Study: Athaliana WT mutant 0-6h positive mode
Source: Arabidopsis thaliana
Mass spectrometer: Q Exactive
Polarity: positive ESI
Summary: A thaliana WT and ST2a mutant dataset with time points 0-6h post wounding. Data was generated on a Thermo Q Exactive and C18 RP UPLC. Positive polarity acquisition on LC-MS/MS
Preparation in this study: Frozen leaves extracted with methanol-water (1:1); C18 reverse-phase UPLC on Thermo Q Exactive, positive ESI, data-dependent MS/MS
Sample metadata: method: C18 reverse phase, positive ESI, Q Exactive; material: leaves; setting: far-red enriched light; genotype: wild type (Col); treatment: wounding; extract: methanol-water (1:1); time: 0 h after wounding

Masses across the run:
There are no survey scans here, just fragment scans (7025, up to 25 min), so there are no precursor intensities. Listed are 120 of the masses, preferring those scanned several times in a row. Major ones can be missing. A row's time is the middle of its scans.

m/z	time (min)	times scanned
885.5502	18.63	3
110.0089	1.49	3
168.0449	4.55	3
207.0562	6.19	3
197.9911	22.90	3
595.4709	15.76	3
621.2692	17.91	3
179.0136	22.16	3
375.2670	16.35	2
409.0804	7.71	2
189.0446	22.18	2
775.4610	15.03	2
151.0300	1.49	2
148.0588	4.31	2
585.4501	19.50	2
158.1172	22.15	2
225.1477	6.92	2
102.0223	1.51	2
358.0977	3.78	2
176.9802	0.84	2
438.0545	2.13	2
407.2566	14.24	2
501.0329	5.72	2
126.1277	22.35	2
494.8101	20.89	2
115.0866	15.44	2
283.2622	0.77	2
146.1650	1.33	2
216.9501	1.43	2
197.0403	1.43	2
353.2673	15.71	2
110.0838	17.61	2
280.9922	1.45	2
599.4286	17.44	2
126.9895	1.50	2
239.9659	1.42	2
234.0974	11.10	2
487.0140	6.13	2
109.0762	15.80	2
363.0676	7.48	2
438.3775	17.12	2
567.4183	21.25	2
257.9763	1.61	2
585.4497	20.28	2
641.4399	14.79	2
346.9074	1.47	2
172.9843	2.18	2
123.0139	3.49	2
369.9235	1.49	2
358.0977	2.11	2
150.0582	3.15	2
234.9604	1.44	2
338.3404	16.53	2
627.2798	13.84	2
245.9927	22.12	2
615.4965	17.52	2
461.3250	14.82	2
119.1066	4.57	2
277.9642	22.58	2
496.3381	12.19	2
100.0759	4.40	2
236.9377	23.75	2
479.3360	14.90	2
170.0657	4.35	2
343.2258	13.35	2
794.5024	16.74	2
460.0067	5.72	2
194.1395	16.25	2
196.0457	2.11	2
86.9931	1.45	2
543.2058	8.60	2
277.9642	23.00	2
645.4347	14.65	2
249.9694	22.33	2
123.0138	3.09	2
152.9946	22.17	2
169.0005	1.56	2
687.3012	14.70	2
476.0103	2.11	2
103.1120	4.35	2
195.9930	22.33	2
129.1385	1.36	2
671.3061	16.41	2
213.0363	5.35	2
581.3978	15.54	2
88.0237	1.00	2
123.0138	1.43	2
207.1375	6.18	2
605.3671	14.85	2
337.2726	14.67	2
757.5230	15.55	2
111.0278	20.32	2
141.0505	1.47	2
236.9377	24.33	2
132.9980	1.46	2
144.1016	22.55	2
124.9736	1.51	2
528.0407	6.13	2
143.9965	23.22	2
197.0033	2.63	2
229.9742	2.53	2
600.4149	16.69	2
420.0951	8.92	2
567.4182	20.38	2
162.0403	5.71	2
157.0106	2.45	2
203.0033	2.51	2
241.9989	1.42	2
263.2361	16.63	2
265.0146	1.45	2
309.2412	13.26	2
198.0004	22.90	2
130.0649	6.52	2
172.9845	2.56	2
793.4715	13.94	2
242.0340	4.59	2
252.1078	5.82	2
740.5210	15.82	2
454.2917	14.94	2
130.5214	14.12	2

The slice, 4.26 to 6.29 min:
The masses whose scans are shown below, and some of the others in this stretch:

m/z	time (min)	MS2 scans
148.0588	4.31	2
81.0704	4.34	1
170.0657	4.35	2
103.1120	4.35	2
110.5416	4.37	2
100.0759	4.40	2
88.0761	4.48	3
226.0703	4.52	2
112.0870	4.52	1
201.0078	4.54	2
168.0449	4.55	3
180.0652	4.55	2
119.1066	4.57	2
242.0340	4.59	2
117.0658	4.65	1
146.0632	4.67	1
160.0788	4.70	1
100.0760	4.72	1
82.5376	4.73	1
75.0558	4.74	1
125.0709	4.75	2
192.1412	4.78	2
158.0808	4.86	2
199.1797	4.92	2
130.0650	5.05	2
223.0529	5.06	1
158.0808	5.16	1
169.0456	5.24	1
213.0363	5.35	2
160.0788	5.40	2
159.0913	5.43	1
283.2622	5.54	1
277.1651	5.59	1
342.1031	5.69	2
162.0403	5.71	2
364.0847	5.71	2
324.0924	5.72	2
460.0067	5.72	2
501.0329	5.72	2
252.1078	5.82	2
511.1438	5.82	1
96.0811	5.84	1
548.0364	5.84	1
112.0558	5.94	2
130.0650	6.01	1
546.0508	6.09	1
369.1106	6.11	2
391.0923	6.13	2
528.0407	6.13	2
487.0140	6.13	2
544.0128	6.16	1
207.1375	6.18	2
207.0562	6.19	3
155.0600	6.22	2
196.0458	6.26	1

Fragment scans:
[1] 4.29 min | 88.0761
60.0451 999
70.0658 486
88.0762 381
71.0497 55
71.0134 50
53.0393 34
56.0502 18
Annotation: C4H10NO+; most likely C4H9NO as [M+H]+. No structure assigned. (p = 0.91).
Peak assignments: 88.0762 = C4H10NO+ (precursor) | 71.0497 = C4H7O+ (loss of NH3) | 70.0658 = C4H8N+ (loss of H2O) | 60.0451 = C2H6NO+ (loss of C2H4)
Chance of each structure for C4H9NO [M+H]+: N-ethylacetamide, CCNC(C)=O (41%) | 3-methylazetidin-2-ol, CC1CNC1O (6%) | 1-methylazetidin-2-ol, CN1CCC1O (6%) | 2-methylazetidin-2-ol, CC1(O)CCN1 (4%) | other (43%)

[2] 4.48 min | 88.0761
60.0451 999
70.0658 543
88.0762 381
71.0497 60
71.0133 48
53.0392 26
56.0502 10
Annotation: C4H10NO+; most likely C4H9NO as [M+H]+. No structure assigned. (p = 0.91).
Peak assignments: 88.0762 = C4H10NO+ (precursor) | 71.0497 = C4H7O+ (loss of NH3) | 70.0658 = C4H8N+ (loss of H2O) | 60.0451 = C2H6NO+ (loss of C2H4)
Chance of each structure for C4H9NO [M+H]+: N-ethylacetamide, CCNC(C)=O (41%) | 3-methylazetidin-2-ol, CC1CNC1O (6%) | 1-methylazetidin-2-ol, CN1CCC1O (6%) | 2-methylazetidin-2-ol, CC1(O)CCN1 (4%) | other (43%)

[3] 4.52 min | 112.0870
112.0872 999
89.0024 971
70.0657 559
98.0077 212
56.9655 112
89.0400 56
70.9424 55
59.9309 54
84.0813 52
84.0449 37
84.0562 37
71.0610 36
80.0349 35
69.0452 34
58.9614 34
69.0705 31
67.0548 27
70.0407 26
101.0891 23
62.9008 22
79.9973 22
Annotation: Best ion formula, uncertain: C5H10N3+. The call may need more than this one scan.

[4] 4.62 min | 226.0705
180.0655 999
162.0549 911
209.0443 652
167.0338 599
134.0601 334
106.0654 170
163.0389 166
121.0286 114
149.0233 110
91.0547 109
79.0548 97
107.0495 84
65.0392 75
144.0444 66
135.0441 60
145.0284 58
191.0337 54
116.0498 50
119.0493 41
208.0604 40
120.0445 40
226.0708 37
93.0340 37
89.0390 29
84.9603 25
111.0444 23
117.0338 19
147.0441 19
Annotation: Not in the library, but it fragments like dopa (NC(Cc1ccc(O)c(O)c1)C(=O)O) offset by +27.9949 = +CO. So [M+H]+ of C10H11NO5. The link is tentative.
Peak assignments: 226.0708 = C10H12NO5+ (precursor) | 209.0443 = C10H9O5+ (loss of NH3) | 191.0337 = C10H7O4+ (loss of H2O + NH3) | 180.0655 = C9H10NO3+ (loss of CH2O2) | 167.0338 = C8H7O4+ (loss of C2H5NO) | 163.0389 = C9H7O3+ (loss of CH5NO2) | 162.0549 = C9H8NO2+ (loss of CH2O2 + H2O) | 147.0441 = C9H7O2+ (loss of CH5NO3) | 145.0284 = C9H5O2+ | 135.0441 = C8H7O2+ (loss of C2H5NO3) | 134.0601 = C8H8NO+ (loss of C2H4O4) | 121.0286 = C7H5O2+ (loss of C3H7NO3) | 119.0493 = C8H7O+ (loss of C2H5NO4) | 117.0338 = C8H5O+ (loss of C2H7NO4) | 111.0444 = C6H7O2+ (loss of C4H5NO3) | 107.0495 = C7H7O+ (loss of C3H5NO4) | 106.0654 = C7H8N+ (loss of C3H4O5) | 93.0340 = C6H5O+ (loss of C4H7NO4) | 91.0547 = C7H7+ (loss of C3H5NO5) | 89.0390 = C7H5+ (loss of C3H7NO5) | 79.0548 = C6H7+ (loss of C4H5NO5) | 65.0392 = C5H5+ (loss of C5H7NO5)

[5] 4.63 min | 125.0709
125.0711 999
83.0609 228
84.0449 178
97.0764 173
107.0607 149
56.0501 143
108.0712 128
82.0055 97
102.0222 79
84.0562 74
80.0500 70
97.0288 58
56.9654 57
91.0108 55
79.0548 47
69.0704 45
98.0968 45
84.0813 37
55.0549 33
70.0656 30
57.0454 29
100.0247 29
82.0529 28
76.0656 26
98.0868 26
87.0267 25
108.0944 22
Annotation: Ion formula C6H9N2O+; adduct and structure open. (p = 0.94).
Peak assignments: 125.0711 = C6H9N2O+ (precursor) | 107.0607 = C6H7N2+ (loss of H2O) | 97.0764 = C5H9N2+ (loss of CO) | 84.0449 = C4H6NO+ (loss of C2H3N) | 83.0609 = C4H7N2+ (loss of C2H2O) | 80.0500 = C5H6N+ (loss of CH3NO) | 70.0656 = C4H8N+ (loss of C2HNO) | 69.0704 = C5H9+ (loss of CN2O) | 57.0454 = C2H5N2+ (loss of C4H4O) | 56.0501 = C3H6N+ (loss of C3H3NO) | 55.0549 = C4H7+ (loss of C2H2N2O)

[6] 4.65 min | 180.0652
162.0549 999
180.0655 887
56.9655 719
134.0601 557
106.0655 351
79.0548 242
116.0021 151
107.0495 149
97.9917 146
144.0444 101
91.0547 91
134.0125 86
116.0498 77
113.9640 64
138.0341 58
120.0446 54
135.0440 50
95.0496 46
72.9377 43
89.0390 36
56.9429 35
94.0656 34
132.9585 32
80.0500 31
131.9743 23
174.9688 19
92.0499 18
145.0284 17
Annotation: Ion formula C9H10NO3+; adduct and structure open. Possibly formed in the source. (p = 0.99).
Peak assignments: 180.0655 = C9H10NO3+ (precursor) | 162.0549 = C9H8NO2+ (loss of H2O) | 144.0444 = C9H6NO+ (loss of 2 H2O) | 135.0440 = C8H7O2+ (loss of CH3NO) | 134.0601 = C8H8NO+ (loss of CH2O2) | 120.0446 = C7H6NO+ (loss of C2H4O2) | 116.0498 = C8H6N+ (loss of CH2O2 + H2O) | 107.0495 = C7H7O+ (loss of C2H3NO2) | 106.0655 = C7H8N+ (loss of C2H2O3) | 95.0496 = C6H7O+ (loss of C3H3NO2) | 91.0547 = C7H7+ (loss of C2H3NO3) | 79.0548 = C6H7+ (loss of C3H3NO3)

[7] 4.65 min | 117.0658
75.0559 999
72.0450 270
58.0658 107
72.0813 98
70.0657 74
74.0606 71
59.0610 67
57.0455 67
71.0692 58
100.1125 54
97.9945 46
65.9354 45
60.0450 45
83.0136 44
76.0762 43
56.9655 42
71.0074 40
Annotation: C4H9N2O2+; most likely C4H8N2O2 as [M+H]+. No structure assigned. (p = 0.93). Class: Carboxylic acids and derivatives.
Peak assignments: 75.0559 = C2H7N2O+ (loss of C2H2O) | 74.0606 = C3H8NO+ (loss of HNCO) | 72.0450 = C3H6NO+ (loss of CH3NO) | 60.0450 = C2H6NO+ (loss of C2H3NO) | 59.0610 = C2H7N2+ (loss of C2H2O2) | 58.0658 = C3H8N+ (loss of CHNO2) | 57.0455 = C2H5N2+ (loss of C2H4O2)
Chance of each structure for C4H8N2O2 [M+H]+: N-Acetylglycinamide, CC(=O)NCC(N)=O (14%) | CC(=O)NNC(C)=O (13%) | other (73%)

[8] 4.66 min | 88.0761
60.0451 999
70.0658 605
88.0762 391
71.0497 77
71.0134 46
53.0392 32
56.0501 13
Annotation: C4H10NO+; most likely C4H9NO as [M+H]+. No structure assigned. (p = 0.91).
Peak assignments: 88.0762 = C4H10NO+ (precursor) | 71.0497 = C4H7O+ (loss of NH3) | 70.0658 = C4H8N+ (loss of H2O) | 60.0451 = C2H6NO+ (loss of C2H4)
Chance of each structure for C4H9NO [M+H]+: N-ethylacetamide, CCNC(C)=O (41%) | 3-methylazetidin-2-ol, CC1CNC1O (6%) | 1-methylazetidin-2-ol, CN1CCC1O (6%) | 2-methylazetidin-2-ol, CC1(O)CCN1 (4%) | other (43%)

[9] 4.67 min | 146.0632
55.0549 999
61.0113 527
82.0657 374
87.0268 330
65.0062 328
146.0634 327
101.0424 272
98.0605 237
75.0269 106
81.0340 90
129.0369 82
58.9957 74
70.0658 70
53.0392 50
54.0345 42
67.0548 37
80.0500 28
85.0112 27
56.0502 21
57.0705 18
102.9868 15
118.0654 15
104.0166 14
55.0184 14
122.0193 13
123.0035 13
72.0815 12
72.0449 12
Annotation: Ion formula C6H12NOS+; adduct and structure open. (p = 1.00). Class: Sulfoxides.
Peak assignments: 146.0634 = C6H12NOS+ (precursor) | 129.0369 = C6H9OS+ (loss of NH3) | 101.0424 = C5H9S+ (loss of CH3NO) | 98.0605 = C5H8NO+ (loss of CH4S) | 87.0268 = C4H7S+ (loss of C2H5NO) | 82.0657 = C5H8N+ (loss of CH4OS) | 81.0340 = C5H5O+ | 75.0269 = C3H7S+ (loss of C3H5NO) | 70.0658 = C4H8N+ (loss of C2H4OS) | 65.0062 = CH5OS+ (loss of C5H7N) | 61.0113 = C2H5S+ (loss of C4H7NO) | 58.9957 = C2H3S+ (loss of C4H9NO) | 55.0549 = C4H7+ (loss of C2H5NOS) | 54.0345 = C3H4N+ (loss of C3H8OS) | 53.0392 = C4H5+ (loss of C2H7NOS)

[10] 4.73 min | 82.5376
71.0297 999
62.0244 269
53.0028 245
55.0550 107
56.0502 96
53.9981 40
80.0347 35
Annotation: Not annotated.

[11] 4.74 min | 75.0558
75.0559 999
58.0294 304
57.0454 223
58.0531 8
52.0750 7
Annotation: Best ion formula, uncertain: C2H7N2O+. (p = 0.83).
Peak assignments: 75.0559 = C2H7N2O+ (precursor) | 58.0294 = C2H4NO+ (loss of NH3) | 57.0454 = C2H5N2+ (loss of H2O)
Chance of each structure for C2H6N2O [M+H]+: Acethydrazide, CC(=O)NN (11%) | 1-hydroxyaziridin-2-amine, NC1CN1O (11%) | Methylurea, CNC(N)=O (6%) | 3-aminoaziridin-2-ol, NC1NC1O (6%) | other (66%)

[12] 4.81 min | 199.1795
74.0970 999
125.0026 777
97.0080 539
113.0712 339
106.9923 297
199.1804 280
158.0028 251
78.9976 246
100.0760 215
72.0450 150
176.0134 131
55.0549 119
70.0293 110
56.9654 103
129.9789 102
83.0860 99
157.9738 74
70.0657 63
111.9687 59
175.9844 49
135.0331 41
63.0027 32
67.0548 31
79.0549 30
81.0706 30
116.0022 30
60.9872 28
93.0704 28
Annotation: C11H23N2O+; most likely C11H22N2O as [M+H]+. No structure assigned. Some main peaks are unassigned, so the spectrum may be mixed.

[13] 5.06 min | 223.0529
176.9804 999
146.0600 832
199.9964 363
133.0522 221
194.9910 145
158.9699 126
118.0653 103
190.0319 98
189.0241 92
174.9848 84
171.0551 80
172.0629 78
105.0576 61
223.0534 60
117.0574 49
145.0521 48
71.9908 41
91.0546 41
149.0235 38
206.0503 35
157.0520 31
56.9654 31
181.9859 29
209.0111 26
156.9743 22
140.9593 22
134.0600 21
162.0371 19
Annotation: C10H11N2O2S+; most likely C10H10N2O2S as [M+H]+. No structure assigned. Some main peaks are unassigned, so the spectrum may be mixed.

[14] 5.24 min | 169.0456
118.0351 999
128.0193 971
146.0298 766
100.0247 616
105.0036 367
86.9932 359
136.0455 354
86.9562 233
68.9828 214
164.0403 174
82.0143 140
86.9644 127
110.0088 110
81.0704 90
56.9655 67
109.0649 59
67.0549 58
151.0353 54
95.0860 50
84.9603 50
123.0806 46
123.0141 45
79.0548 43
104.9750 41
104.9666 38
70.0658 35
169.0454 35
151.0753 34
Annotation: Reads as magnesium adduct ion (MgC5H9N2O3+). (p = 0.85)

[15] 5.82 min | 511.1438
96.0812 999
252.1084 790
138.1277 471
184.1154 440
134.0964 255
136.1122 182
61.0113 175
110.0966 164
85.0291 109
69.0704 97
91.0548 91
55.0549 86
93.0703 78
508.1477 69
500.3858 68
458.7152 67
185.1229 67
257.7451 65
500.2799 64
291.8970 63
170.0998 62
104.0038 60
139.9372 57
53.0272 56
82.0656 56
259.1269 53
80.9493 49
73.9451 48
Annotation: [M+NH4]+ of C16H31NO10S3; probably (Methylsulfinyl)octyl glucosinolate, C[S+]([O-])CCCCCCCCC(=NOS(=O)(=O)O)SC1OC(CO)C(O)C(O)C1O or a near isomer. (p = 0.85). Class: Organooxygen compounds.
Peak assignments: 259.1269 = C15H19N2S+ | 184.1154 = C10H18NS+ | 170.0998 = C9H16NS+ | 138.1277 = C9H16N+ | 136.1122 = C9H14N+ | 134.0964 = C9H12N+ | 110.0966 = C7H12N+ | 96.0812 = C6H10N+ | 93.0703 = C7H9+ | 91.0548 = C7H7+ | 85.0291 = C4H5O2+ | 82.0656 = C5H8N+ | 69.0704 = C5H9+ | 61.0113 = C2H5S+ | 55.0549 = C4H7+
Chance of each structure for C16H31NO10S3 [M+NH4]+: (Methylsulfinyl)octyl glucosinolate, C[S+]([O-])CCCCCCCCC(=NOS(=O)(=O)O)SC1OC(CO)C(O)C(O)C1O (48%) | other (52%)

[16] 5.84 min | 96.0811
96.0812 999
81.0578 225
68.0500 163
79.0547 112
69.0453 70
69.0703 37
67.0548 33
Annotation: C6H10N+; most likely C6H9N as [M+H]+. No structure assigned. (p = 0.83).
Peak assignments: 96.0812 = C6H10N+ (precursor) | 79.0547 = C6H7+ (loss of NH3) | 69.0703 = C5H9+ (loss of HCN) | 68.0500 = C4H6N+ (loss of C2H4) | 67.0548 = C5H7+ (loss of CH3N)
Chance of each structure for C6H9N [M+H]+: 2,5-Dimethyl-1H-pyrrole, Cc1ccc(C)[nH]1 (21%) | other (79%)

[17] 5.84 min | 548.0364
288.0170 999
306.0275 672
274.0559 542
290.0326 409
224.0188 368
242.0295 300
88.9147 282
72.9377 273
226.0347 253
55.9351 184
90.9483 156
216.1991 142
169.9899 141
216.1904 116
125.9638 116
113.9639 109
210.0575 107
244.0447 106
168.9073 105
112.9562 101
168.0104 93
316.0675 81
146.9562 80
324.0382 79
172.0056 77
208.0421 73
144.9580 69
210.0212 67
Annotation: Not annotated.

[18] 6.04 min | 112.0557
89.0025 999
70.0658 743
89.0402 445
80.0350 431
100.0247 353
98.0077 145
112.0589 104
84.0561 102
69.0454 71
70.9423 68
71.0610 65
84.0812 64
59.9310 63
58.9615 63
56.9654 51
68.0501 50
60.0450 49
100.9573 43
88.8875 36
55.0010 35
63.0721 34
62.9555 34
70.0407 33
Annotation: Unassigned.

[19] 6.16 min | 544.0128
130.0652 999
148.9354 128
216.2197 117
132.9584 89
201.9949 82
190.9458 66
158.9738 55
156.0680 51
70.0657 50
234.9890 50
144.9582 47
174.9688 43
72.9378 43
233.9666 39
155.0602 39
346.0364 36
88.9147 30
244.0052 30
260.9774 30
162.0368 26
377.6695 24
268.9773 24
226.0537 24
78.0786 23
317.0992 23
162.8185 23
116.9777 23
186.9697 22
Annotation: Low-mass fragments fit 130.0652 C9H8N+, 70.0657 C4H8N+. Often a marker: 130.0652 (indole methylene); isomers are possible.

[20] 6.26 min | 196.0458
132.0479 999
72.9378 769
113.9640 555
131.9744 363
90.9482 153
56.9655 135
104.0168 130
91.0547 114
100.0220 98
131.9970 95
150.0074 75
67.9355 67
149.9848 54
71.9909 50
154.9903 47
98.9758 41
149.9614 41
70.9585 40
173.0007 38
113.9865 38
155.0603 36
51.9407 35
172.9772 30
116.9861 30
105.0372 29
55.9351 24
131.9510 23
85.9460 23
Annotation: C6H14NO2S2+; most likely C6H13NO2S2 as [M+H]+. No structure assigned. Some main peaks are unassigned, so the spectrum may be mixed.

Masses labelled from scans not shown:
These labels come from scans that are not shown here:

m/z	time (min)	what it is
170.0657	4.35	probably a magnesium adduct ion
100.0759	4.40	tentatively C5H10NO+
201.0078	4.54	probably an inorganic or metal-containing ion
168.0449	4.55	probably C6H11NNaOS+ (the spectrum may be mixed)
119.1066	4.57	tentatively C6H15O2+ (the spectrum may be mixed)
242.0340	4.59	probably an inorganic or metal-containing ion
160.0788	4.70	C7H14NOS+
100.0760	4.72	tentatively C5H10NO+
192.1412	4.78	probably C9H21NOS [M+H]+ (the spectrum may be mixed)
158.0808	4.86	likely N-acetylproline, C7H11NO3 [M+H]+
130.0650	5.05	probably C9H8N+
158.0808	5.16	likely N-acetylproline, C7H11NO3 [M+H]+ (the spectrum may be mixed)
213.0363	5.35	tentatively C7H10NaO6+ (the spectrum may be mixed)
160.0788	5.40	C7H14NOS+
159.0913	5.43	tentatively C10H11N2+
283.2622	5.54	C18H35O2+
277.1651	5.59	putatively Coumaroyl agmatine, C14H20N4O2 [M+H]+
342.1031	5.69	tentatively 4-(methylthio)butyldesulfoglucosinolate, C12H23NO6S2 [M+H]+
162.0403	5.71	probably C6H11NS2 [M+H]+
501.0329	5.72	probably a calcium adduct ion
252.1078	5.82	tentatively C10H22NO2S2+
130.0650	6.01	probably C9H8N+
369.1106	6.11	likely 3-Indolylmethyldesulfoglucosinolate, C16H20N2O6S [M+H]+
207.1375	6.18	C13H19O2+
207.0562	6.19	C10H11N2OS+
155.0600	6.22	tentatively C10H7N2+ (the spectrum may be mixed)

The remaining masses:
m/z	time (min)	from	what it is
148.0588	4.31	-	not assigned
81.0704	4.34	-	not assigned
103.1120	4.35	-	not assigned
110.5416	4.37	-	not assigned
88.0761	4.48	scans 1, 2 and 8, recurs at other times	probably C4H9NO [M+H]+ (perhaps background, or a peak's tail)
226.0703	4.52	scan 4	probably C10H11NO5 [M+H]+
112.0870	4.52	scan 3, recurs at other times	tentatively C5H10N3+ (perhaps background, or a peak's tail)
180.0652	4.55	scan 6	C9H10NO3+
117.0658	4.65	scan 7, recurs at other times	probably C4H8N2O2 [M+H]+ (perhaps background, or a peak's tail)
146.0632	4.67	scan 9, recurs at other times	C6H12NOS+ (perhaps background, or a peak's tail)
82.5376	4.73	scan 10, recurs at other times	not assigned (perhaps background, or a peak's tail)
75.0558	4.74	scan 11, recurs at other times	tentatively C2H7N2O+ (perhaps background, or a peak's tail)
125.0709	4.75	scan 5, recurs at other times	C6H9N2O+ (perhaps background, or a peak's tail)
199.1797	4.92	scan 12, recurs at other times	probably C11H22N2O [M+H]+ (the spectrum may be mixed) (perhaps background, or a peak's tail)
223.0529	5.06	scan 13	probably C10H10N2O2S [M+H]+ (the spectrum may be mixed)
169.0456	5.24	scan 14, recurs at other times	probably a magnesium adduct ion (perhaps background, or a peak's tail)
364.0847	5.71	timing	probably [M+Na]+ of the molecule that gives 342.1031 (tentatively 4-(methylthio)butyldesulfoglucosinolate)
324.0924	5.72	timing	probably [M+H-H2O]+ of the molecule that gives 342.1031 (tentatively 4-(methylthio)butyldesulfoglucosinolate)
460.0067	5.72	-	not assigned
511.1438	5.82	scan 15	likely (Methylsulfinyl)octyl glucosinolate or an isomer, C16H31NO10S3 [M+NH4]+
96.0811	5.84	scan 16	probably C6H9N [M+H]+
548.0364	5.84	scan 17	not assigned
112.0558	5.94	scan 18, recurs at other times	not assigned (perhaps background, or a peak's tail)
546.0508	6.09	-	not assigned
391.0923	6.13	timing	probably [M+Na]+ of the molecule that gives 369.1106 (likely 3-Indolylmethyldesulfoglucosinolate)
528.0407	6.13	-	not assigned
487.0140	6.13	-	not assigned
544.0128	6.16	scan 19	not assigned
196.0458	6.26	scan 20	probably C6H13NO2S2 [M+H]+ (the spectrum may be mixed)

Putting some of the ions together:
- At 5.69 min, 3 masses probably come from one molecule, tentatively 4-(methylthio)butyldesulfoglucosinolate (C12H23NO6S2): 342.1031 [M+H]+, 364.0847 [M+Na]+ and 324.0924 [M+H-H2O]+.
- At 6.11 min, 2 masses probably come from one molecule, likely 3-Indolylmethyldesulfoglucosinolate (C16H20N2O6S): 369.1106 [M+H]+ and 391.0923 [M+Na]+.